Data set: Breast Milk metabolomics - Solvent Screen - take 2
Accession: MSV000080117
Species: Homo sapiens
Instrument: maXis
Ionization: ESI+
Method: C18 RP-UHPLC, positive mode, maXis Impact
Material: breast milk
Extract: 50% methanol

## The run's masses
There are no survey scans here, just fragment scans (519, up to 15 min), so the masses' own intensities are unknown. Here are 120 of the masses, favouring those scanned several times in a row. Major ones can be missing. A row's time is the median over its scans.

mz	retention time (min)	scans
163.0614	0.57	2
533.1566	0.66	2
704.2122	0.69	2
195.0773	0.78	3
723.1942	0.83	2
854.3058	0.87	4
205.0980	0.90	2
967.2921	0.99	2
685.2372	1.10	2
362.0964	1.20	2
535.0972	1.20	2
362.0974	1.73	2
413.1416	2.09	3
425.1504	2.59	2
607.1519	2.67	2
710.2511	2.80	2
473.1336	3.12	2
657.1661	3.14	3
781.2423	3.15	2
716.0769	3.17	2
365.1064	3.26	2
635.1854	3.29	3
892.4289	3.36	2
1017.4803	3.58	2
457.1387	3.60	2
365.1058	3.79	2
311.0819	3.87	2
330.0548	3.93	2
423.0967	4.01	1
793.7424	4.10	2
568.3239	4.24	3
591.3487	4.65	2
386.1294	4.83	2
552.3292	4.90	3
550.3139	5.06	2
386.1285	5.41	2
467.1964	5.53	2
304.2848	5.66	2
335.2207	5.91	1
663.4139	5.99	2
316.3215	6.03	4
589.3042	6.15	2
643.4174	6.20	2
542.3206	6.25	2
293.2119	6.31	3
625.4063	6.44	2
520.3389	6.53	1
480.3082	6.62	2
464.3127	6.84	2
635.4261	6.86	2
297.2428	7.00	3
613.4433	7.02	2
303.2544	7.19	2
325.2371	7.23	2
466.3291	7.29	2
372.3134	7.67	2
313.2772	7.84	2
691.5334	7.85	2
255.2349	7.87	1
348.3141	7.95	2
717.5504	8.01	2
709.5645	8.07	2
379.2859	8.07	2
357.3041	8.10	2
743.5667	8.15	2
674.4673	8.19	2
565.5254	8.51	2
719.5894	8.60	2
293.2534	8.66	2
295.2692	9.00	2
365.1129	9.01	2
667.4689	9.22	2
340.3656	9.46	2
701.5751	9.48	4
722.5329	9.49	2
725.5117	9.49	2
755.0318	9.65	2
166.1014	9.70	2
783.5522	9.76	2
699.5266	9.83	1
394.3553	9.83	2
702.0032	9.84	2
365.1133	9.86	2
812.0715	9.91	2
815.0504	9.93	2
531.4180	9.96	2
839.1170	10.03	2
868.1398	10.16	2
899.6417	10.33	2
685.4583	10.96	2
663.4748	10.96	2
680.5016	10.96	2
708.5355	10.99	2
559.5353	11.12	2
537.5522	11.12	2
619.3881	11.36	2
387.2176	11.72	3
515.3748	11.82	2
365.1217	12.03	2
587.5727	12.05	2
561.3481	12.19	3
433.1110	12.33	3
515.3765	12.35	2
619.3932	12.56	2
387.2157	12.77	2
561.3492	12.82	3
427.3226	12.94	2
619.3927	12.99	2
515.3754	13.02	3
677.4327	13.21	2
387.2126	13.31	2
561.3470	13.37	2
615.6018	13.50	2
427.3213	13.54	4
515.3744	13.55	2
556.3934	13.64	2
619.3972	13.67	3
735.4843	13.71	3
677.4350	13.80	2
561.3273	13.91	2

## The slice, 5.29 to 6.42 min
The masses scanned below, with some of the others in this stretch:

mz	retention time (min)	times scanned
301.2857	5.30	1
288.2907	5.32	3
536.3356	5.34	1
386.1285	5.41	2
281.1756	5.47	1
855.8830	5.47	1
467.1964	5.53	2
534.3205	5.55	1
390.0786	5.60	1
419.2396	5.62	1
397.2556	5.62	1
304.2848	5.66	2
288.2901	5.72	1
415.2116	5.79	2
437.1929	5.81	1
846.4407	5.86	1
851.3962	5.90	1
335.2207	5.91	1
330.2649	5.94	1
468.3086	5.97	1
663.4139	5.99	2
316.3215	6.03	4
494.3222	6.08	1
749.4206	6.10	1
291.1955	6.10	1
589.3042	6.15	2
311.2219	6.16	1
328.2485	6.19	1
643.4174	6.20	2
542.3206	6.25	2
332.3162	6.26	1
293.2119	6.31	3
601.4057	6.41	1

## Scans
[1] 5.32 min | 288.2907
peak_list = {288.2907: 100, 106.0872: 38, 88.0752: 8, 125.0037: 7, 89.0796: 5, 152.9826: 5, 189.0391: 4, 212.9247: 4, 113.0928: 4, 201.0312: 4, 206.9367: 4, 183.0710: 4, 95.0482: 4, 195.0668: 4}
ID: Tentative composition C17H38NO2+.

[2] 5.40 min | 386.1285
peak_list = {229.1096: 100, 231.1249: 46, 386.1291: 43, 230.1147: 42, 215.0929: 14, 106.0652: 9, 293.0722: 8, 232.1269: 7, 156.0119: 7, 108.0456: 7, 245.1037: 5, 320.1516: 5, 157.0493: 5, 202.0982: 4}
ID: Ion C18H20N5O3S+, likely [M+H]+ of C18H19N5O3S; structure open. Estimated probability 0.96. Class: Benzene and substituted derivatives.
Ranked candidates for C18H19N5O3S [M+H]+:
  Nc1ccc(S(=O)(=O)Nc2nc3ccccc3nc2N2CCOCC2)cc1: 11%
  not listed: 89%
Assigned peaks:
  m/z 106.0652 C7H8N+
  m/z 108.0456 C6H6NO+
  m/z 156.0119 C6H6NO2S+
  m/z 157.0493 C8H5N4+
  m/z 202.0982 C11H12N3O+
  m/z 215.0929 C11H11N4O+
  m/z 231.1249 C12H15N4O+
  m/z 320.1516 C18H18N5O+
  m/z 386.1291 C18H20N5O3S+ precursor

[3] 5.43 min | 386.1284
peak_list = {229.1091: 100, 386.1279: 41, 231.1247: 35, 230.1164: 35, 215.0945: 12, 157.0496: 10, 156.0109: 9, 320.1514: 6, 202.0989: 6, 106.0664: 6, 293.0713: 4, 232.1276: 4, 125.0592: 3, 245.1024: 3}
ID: Ion C18H20N5O3S+, likely [M+H]+ of C18H19N5O3S; structure open. Estimated probability 0.96. Class: Benzene and substituted derivatives.
Ranked candidates for C18H19N5O3S [M+H]+:
  Nc1ccc(S(=O)(=O)Nc2nc3ccccc3nc2N2CCOCC2)cc1: 11%
  not listed: 89%
Assigned peaks:
  m/z 106.0664 C7H8N+
  m/z 156.0109 C6H6NO2S+
  m/z 157.0496 C8H5N4+
  m/z 230.1164 C14H16NO2+
  m/z 231.1247 C12H15N4O+
  m/z 320.1514 C18H18N5O+
  m/z 386.1279 C18H20N5O3S+ precursor

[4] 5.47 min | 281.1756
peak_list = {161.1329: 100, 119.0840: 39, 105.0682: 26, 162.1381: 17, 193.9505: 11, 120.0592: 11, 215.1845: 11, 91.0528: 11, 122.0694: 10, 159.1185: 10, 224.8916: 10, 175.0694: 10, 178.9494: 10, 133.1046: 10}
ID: Ion C16H25O4+, likely [M+H]+ of C16H24O4; structure open. Estimated probability 0.90.
Ranked candidates for C16H24O4 [M+H]+:
  CC1CCCC=CC2CC(O)CC2C(O)C=CC(=O)O1: 7%
  6alpha-hydroxybrefeldin C, CC1CCCC=CC2CCC(O)C2C(O)C=CC(=O)O1: 5%
  4-epi-8alpha-hydroxy-15-epi-brefeldin C, CC1CCCC=CC2C(O)CCC2C(O)C=CC(=O)O1: 4%
  CC(C)Cc1ccc(C(C)C(=O)OC(CO)CO)cc1: 4%
  not listed: 80%
Assigned peaks:
  m/z 91.0528 C7H7+
  m/z 105.0682 C8H9+
  m/z 119.0840 C9H11+
  m/z 159.1185 C12H15+
  m/z 161.1329 C12H17+

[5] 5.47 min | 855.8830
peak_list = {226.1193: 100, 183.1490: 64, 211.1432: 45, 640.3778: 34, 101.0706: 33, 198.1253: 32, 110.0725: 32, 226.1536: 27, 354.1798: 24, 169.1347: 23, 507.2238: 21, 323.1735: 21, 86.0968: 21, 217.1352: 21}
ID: Low-mass fragments fit 101.0706 C4H9N2O+, 86.0968 C5H12N+. Often a marker: 86.0968 (leucine or isoleucine immonium); isomers are possible.

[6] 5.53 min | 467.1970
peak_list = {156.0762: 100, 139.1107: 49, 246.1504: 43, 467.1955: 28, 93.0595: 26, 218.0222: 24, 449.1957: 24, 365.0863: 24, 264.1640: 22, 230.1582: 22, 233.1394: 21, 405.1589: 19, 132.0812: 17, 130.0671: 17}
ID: Formula only (level 4): C22H23FN8O3, [M+H]+.
Assigned peaks:
  m/z 130.0671 C6H9FNO+
  m/z 264.1640 C13H19FN5+
  m/z 365.0863 C16H10FN8O2+
  m/z 405.1589 C20H18FN8O+
  m/z 467.1955 C22H24FN8O3+ precursor

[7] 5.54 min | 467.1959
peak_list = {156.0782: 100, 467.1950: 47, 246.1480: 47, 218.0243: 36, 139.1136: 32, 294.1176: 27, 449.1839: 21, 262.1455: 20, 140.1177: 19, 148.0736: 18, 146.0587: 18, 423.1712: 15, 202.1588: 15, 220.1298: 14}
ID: Losses from the precursor: H2O to 449.1839.

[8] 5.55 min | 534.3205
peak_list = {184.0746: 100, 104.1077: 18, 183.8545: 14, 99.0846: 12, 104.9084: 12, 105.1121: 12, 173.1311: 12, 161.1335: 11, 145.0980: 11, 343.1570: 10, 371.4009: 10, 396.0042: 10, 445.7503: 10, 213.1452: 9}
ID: Tentative composition C26H49NO8P+. Estimated probability 0.59.
Assigned peaks:
  m/z 104.1077 C5H14NO+
  m/z 161.1335 C12H17+
  m/z 173.1311 C13H17+

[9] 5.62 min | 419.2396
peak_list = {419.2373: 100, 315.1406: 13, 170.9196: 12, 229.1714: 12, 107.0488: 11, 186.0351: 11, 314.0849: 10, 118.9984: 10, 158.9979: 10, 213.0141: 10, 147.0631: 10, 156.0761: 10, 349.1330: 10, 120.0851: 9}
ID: Ion formula C22H36NaO6+; adduct and structure open. Another ion of the same compound would help confirm this.

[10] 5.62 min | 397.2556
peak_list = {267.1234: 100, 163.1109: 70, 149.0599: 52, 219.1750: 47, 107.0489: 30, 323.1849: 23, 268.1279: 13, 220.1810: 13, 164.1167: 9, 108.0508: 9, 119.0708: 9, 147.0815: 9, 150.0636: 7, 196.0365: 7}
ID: Tentatively CC(C)(C)c1cc(CCC(=O)OCC(CO)(CO)CO)cc(C(C)(C)C)c1O (C22H36O6, [M+H]+). Estimated probability 0.65.
Ranked candidates for C22H36O6 [M+H]+:
  CC(C)(C)c1cc(CCC(=O)OCC(CO)(CO)CO)cc(C(C)(C)C)c1O: 65%
  CC(C)(C)c1cc(CCC(=O)C(O)C(CO)(CO)CO)cc(C(C)(C)C)c1O: 3%
  not listed: 32%
Assigned peaks:
  m/z 107.0489 C7H7O+
  m/z 119.0708 C5H11O3+
  m/z 147.0815 C10H11O+
  m/z 149.0599 C9H9O2+
  m/z 163.1109 C11H15O+
  m/z 219.1750 C15H23O+
  m/z 267.1234 C14H19O5+
  m/z 323.1849 C18H27O5+

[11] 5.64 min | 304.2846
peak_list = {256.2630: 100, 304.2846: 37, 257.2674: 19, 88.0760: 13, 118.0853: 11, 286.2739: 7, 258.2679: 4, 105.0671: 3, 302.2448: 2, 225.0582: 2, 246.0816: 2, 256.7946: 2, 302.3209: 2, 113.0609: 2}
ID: Tentatively N,N-bis(2-hydroxyethyl)tridecan-1-amine oxide, CCCCCCCCCCCCC[N+]([O-])(CCO)CCO or a related isomer (C17H37NO3, [M+H]+). Estimated probability 0.64. Class: Organonitrogen compounds.
Assigned peaks:
  m/z 88.0760 C4H10NO+
  m/z 118.0853 C5H12NO2+
  m/z 256.2630 C16H34NO+
  m/z 286.2739 C17H36NO2+
  m/z 304.2846 C17H38NO3+ precursor

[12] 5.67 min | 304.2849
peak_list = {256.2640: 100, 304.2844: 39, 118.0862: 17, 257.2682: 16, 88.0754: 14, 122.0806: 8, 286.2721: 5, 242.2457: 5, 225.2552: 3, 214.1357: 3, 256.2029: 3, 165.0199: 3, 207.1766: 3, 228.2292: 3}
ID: Tentatively N,N-bis(2-hydroxyethyl)tridecan-1-amine oxide, CCCCCCCCCCCCC[N+]([O-])(CCO)CCO or a related isomer (C17H37NO3, [M+H]+). Estimated probability 0.64. Class: Organonitrogen compounds.
Assigned peaks:
  m/z 88.0754 C4H10NO+
  m/z 118.0862 C5H12NO2+
  m/z 122.0806 C4H12NO3+
  m/z 242.2457 C15H32NO+
  m/z 256.2640 C16H34NO+
  m/z 286.2721 C17H36NO2+
  m/z 304.2844 C17H38NO3+ precursor

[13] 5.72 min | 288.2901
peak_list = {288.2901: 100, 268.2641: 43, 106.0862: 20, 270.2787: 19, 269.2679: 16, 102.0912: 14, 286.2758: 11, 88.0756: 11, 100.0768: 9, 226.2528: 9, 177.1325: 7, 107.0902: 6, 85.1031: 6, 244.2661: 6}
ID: Ion formula C17H38NO2+; adduct and structure open.

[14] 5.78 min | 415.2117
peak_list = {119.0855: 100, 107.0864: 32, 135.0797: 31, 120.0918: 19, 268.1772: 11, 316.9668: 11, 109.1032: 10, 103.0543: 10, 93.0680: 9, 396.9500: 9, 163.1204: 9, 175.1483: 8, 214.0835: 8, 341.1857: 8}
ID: Ion C22H32NaO6+, likely [M+Na]+ of C22H32O6; structure open. Estimated probability 0.80.
Ranked candidates for C22H32O6 [M+Na]+:
  CC(=O)OCC(=CC(=O)O)CCC1C(C=O)=CC(O)C2C(C)(C)CCCC12C: 45%
  not listed: 55%
Assigned peaks:
  m/z 103.0543 C8H7+
  m/z 107.0864 C8H11+
  m/z 119.0855 C9H11+
  m/z 175.1483 C13H19+

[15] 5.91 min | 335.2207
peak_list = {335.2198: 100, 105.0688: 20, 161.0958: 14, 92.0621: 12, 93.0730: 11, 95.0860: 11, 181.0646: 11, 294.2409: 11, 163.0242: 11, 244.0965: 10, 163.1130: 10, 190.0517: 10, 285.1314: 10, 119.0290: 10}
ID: Tentative composition C18H32NaO4+. The call may need more than this one scan.

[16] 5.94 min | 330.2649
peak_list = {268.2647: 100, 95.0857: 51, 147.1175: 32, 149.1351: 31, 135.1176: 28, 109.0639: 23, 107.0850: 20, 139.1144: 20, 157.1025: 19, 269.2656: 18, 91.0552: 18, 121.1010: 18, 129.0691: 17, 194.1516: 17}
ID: Tentative composition C18H36NO4+. Estimated probability 0.55.
Assigned peaks:
  m/z 91.0552 C7H7+
  m/z 95.0857 C7H11+
  m/z 107.0850 C8H11+
  m/z 109.0639 C7H9O+
  m/z 121.1010 C9H13+
  m/z 129.0691 C10H9+
  m/z 135.1176 C10H15+
  m/z 147.1175 C11H15+
  m/z 157.1025 C12H13+
  m/z 268.2647 C17H34NO+

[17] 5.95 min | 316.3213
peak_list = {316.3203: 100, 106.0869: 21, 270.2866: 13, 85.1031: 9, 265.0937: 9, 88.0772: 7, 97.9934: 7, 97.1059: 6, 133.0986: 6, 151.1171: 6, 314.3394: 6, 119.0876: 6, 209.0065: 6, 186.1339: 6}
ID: Tentative composition C19H42NO2+. This scan alone may not settle the call.

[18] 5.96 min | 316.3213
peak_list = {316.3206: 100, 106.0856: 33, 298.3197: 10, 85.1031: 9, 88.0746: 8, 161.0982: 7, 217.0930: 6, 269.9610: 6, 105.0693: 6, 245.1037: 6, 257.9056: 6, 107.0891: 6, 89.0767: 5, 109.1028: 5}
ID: Tentative composition C19H42NO2+.

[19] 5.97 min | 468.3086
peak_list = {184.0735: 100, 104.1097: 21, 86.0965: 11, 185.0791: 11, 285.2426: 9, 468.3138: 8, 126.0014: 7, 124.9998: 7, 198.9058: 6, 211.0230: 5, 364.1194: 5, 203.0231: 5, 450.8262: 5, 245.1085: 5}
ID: Ion formula C22H47NO7P+; adduct and structure open. Estimated probability 1.00. Class: Glycerophospholipids.
Assigned peaks:
  m/z 86.0965 C5H12N+
  m/z 124.9998 C2H6O4P+
  m/z 285.2426 C17H33O3+

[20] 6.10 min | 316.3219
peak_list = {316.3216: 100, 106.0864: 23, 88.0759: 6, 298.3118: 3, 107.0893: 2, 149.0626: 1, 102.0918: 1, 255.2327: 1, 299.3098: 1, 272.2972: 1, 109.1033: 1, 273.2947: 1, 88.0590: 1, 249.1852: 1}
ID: Ion C19H42NO2+, likely [M+H]+ of C19H41NO2; structure open. Estimated probability 0.77.
Ranked candidates:
  2-[2-hydroxyethyl(pentadecyl)amino]ethanol, CCCCCCCCCCCCCCCN(CCO)CCO as [M+H]+: 15%
  FA 19:0, CCCCCCCCCCCCCCCCCCC(=O)O as [M+NH4]+: 14%
  Methyl stearate, CCCCCCCCCCCCCCCCCC(=O)OC as [M+NH4]+: 3%
  not listed: 68%
Assigned peaks:
  m/z 88.0759 C4H10NO+
  m/z 102.0918 C5H12NO+
  m/z 106.0864 C4H12NO2+
  m/z 272.2972 C17H38NO+
  m/z 298.3118 C19H40NO+
  m/z 316.3216 C19H42NO2+ precursor

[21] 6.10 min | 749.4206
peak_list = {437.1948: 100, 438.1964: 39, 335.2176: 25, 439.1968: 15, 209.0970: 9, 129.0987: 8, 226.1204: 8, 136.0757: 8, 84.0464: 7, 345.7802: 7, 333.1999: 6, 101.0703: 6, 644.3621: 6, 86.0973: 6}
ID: Low-mass fragments fit 101.0703 C4H9N2O+, 86.0973 C5H12N+.

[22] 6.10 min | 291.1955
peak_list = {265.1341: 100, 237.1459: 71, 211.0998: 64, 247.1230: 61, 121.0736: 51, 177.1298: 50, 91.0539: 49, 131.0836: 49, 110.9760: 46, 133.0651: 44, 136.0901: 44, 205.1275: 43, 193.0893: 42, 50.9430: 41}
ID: Tentative composition C18H27O3+. Some main peaks are unassigned, so the spectrum may be mixed.

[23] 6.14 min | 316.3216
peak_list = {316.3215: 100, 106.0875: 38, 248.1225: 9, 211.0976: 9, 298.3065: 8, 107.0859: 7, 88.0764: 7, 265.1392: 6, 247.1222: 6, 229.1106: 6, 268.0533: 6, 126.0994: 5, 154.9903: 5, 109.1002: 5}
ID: Tentative composition C19H42NO2+. This scan alone may not settle the call.

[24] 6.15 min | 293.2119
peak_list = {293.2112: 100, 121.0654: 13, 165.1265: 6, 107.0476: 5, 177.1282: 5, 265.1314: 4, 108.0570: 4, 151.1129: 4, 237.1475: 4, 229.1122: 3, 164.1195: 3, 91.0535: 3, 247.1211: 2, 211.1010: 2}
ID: Ion formula C18H29O3+; adduct and structure open. Estimated probability 0.96.
Assigned peaks:
  m/z 91.0535 C7H7+
  m/z 107.0476 C7H7O+
  m/z 121.0654 C8H9O+
  m/z 151.1129 C10H15O+
  m/z 165.1265 C11H17O+
  m/z 177.1282 C12H17O+
  m/z 237.1475 C14H21O3+
  m/z 293.2112 C18H29O3+ precursor

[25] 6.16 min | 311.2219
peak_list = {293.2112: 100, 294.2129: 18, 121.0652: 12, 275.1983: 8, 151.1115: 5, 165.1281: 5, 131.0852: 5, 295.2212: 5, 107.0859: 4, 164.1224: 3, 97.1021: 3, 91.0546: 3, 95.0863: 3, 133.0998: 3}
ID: Ion C18H31O4+, likely [M+H]+ of C18H30O4; structure open. Estimated probability 0.89.
Assigned peaks:
  m/z 121.0652 C8H9O+
  m/z 131.0852 C10H11+
  m/z 151.1115 C10H15O+
  m/z 165.1281 C11H17O+
  m/z 275.1983 C18H27O2+
  m/z 293.2112 C18H29O3+

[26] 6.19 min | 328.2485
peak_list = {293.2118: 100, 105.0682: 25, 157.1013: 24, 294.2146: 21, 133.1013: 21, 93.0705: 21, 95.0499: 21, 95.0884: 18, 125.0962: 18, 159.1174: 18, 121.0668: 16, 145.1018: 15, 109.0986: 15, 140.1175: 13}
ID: Comes out with scan 25, and together they fit one molecule, C18H30O4, as [M+H]+ there and [M+NH4]+ here. So this ion is probably C18H34NO4+.
Assigned peaks:
  m/z 93.0705 C7H9+
  m/z 95.0499 C6H7O+
  m/z 105.0682 C8H9+
  m/z 125.0962 C8H13O+
  m/z 133.1013 C10H13+
  m/z 145.1018 C11H13+
  m/z 157.1013 C12H13+
  m/z 159.1174 C12H15+
  m/z 293.2118 C18H29O3+

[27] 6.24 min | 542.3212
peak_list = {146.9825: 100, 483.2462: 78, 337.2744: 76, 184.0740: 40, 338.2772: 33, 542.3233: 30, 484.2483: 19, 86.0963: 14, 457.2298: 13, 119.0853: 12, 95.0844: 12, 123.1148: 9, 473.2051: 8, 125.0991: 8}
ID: A weak lead: LPC 18:2, C26H50NO7P, [M+Na]+. Estimated probability 0.58.
Assigned peaks:
  m/z 86.0963 C5H12N+
  m/z 119.0853 C9H11+
  m/z 457.2298 C21H39NaO7P+
  m/z 483.2462 C23H41NaO7P+
  m/z 542.3233 C26H50NNaO7P+ precursor

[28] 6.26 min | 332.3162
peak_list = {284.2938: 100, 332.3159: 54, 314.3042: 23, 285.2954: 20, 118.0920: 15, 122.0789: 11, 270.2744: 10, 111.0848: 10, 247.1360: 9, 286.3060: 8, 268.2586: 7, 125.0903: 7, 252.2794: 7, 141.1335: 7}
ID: Tentative composition C19H42NO3+. Estimated probability 0.83.
Assigned peaks:
  m/z 284.2938 C18H38NO+
  m/z 314.3042 C19H40NO2+
  m/z 332.3159 C19H42NO3+ precursor

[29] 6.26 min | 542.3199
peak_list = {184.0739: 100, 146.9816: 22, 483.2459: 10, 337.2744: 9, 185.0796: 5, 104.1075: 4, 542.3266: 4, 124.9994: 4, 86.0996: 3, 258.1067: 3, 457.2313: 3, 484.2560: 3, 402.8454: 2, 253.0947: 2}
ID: Tentative composition C26H50NNaO7P+. Estimated probability 0.87. Class: Glycerophospholipids.
Assigned peaks:
  m/z 146.9816 C2H5NaO4P+
  m/z 483.2459 C23H41NaO7P+
  m/z 542.3266 C26H50NNaO7P+ precursor

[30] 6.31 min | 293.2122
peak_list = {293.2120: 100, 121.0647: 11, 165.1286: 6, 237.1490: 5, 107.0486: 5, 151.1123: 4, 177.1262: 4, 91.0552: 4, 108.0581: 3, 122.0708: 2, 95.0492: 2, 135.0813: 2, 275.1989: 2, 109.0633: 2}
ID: Ion formula C18H29O3+; adduct and structure open. Estimated probability 0.99.
Assigned peaks:
  m/z 91.0552 C7H7+
  m/z 95.0492 C6H7O+
  m/z 107.0486 C7H7O+
  m/z 109.0633 C7H9O+
  m/z 121.0647 C8H9O+
  m/z 135.0813 C9H11O+
  m/z 151.1123 C10H15O+
  m/z 165.1286 C11H17O+
  m/z 177.1262 C12H17O+
  m/z 237.1490 C14H21O3+
  m/z 275.1989 C18H27O2+
  m/z 293.2120 C18H29O3+ precursor

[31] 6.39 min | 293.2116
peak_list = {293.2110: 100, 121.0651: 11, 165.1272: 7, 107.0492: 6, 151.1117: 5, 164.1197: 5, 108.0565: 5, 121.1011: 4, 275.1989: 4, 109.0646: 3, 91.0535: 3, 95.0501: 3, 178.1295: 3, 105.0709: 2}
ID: Ion formula C18H29O3+; adduct and structure open. Estimated probability 0.98.
Assigned peaks:
  m/z 91.0535 C7H7+
  m/z 95.0501 C6H7O+
  m/z 105.0709 C8H9+
  m/z 107.0492 C7H7O+
  m/z 109.0646 C7H9O+
  m/z 121.0651 C8H9O+
  m/z 121.1011 C9H13+
  m/z 151.1117 C10H15O+
  m/z 165.1272 C11H17O+
  m/z 275.1989 C18H27O2+
  m/z 293.2110 C18H29O3+ precursor

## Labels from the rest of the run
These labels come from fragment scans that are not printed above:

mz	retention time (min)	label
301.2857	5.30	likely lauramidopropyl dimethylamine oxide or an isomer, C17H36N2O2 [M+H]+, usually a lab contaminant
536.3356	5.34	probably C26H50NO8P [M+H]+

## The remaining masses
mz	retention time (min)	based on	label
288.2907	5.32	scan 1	tentatively C17H38NO2+
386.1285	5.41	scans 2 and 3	probably C18H19N5O3S [M+H]+
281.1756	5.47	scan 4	probably C16H24O4 [M+H]+
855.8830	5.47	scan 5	unknown
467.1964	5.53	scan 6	probably C22H23FN8O3 [M+H]+
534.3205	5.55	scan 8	tentatively C26H49NO8P+
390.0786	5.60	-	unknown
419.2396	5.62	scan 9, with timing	probably [M+Na]+ of the molecule that gives 397.2556 (C22H36O6), usually a lab contaminant
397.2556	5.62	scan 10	tentatively CC(C)(C)c1cc(CCC(=O)OCC(CO)(CO)CO)cc(C(C)(C)C)c1O, C22H36O6 [M+H]+, usually a lab contaminant
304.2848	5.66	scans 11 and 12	tentatively N,N-bis(2-hydroxyethyl)tridecan-1-amine oxide or an isomer, C17H37NO3 [M+H]+, usually a lab contaminant
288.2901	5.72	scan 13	probably C17H38NO2+
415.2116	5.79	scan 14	probably C22H32O6 [M+Na]+
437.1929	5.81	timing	probably [M+2Na-H]+ of the molecule that gives 415.2116 (C22H32O6)
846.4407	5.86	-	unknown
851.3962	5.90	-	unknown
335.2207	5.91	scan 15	tentatively C18H32NaO4+
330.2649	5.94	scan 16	tentatively C18H36NO4+
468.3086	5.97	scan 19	C22H47NO7P+
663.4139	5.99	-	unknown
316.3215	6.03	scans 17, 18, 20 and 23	probably C19H41NO2 [M+H]+
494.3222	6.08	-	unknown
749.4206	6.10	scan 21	unknown
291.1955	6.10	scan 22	tentatively C18H27O3+ (the spectrum may be mixed)
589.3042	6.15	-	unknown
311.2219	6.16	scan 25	probably C18H30O4 [M+H]+
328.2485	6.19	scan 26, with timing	probably [M+NH4]+ of the molecule that gives 311.2219 (C18H30O4)
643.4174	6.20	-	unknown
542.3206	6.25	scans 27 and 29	tentatively LPC 18:2, C26H50NO7P [M+Na]+
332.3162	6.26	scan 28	tentatively C19H42NO3+
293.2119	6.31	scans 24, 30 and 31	C18H29O3+
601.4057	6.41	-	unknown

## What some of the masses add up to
- At 5.62 min, 2 masses probably come from one molecule, tentatively CC(C)(C)c1cc(CCC(=O)OCC(CO)(CO)CO)cc(C(C)(C)C)c1O (C22H36O6), usually a lab contaminant: 397.2556 [M+H]+ and 419.2396 [M+Na]+.
- At 5.79 min, 2 masses probably come from one molecule, C22H32O6: 415.2116 [M+Na]+ and 437.1929 [M+2Na-H]+.
- At 6.16 min, 2 masses probably come from one molecule, C18H30O4: 311.2219 [M+H]+ and 328.2485 [M+NH4]+.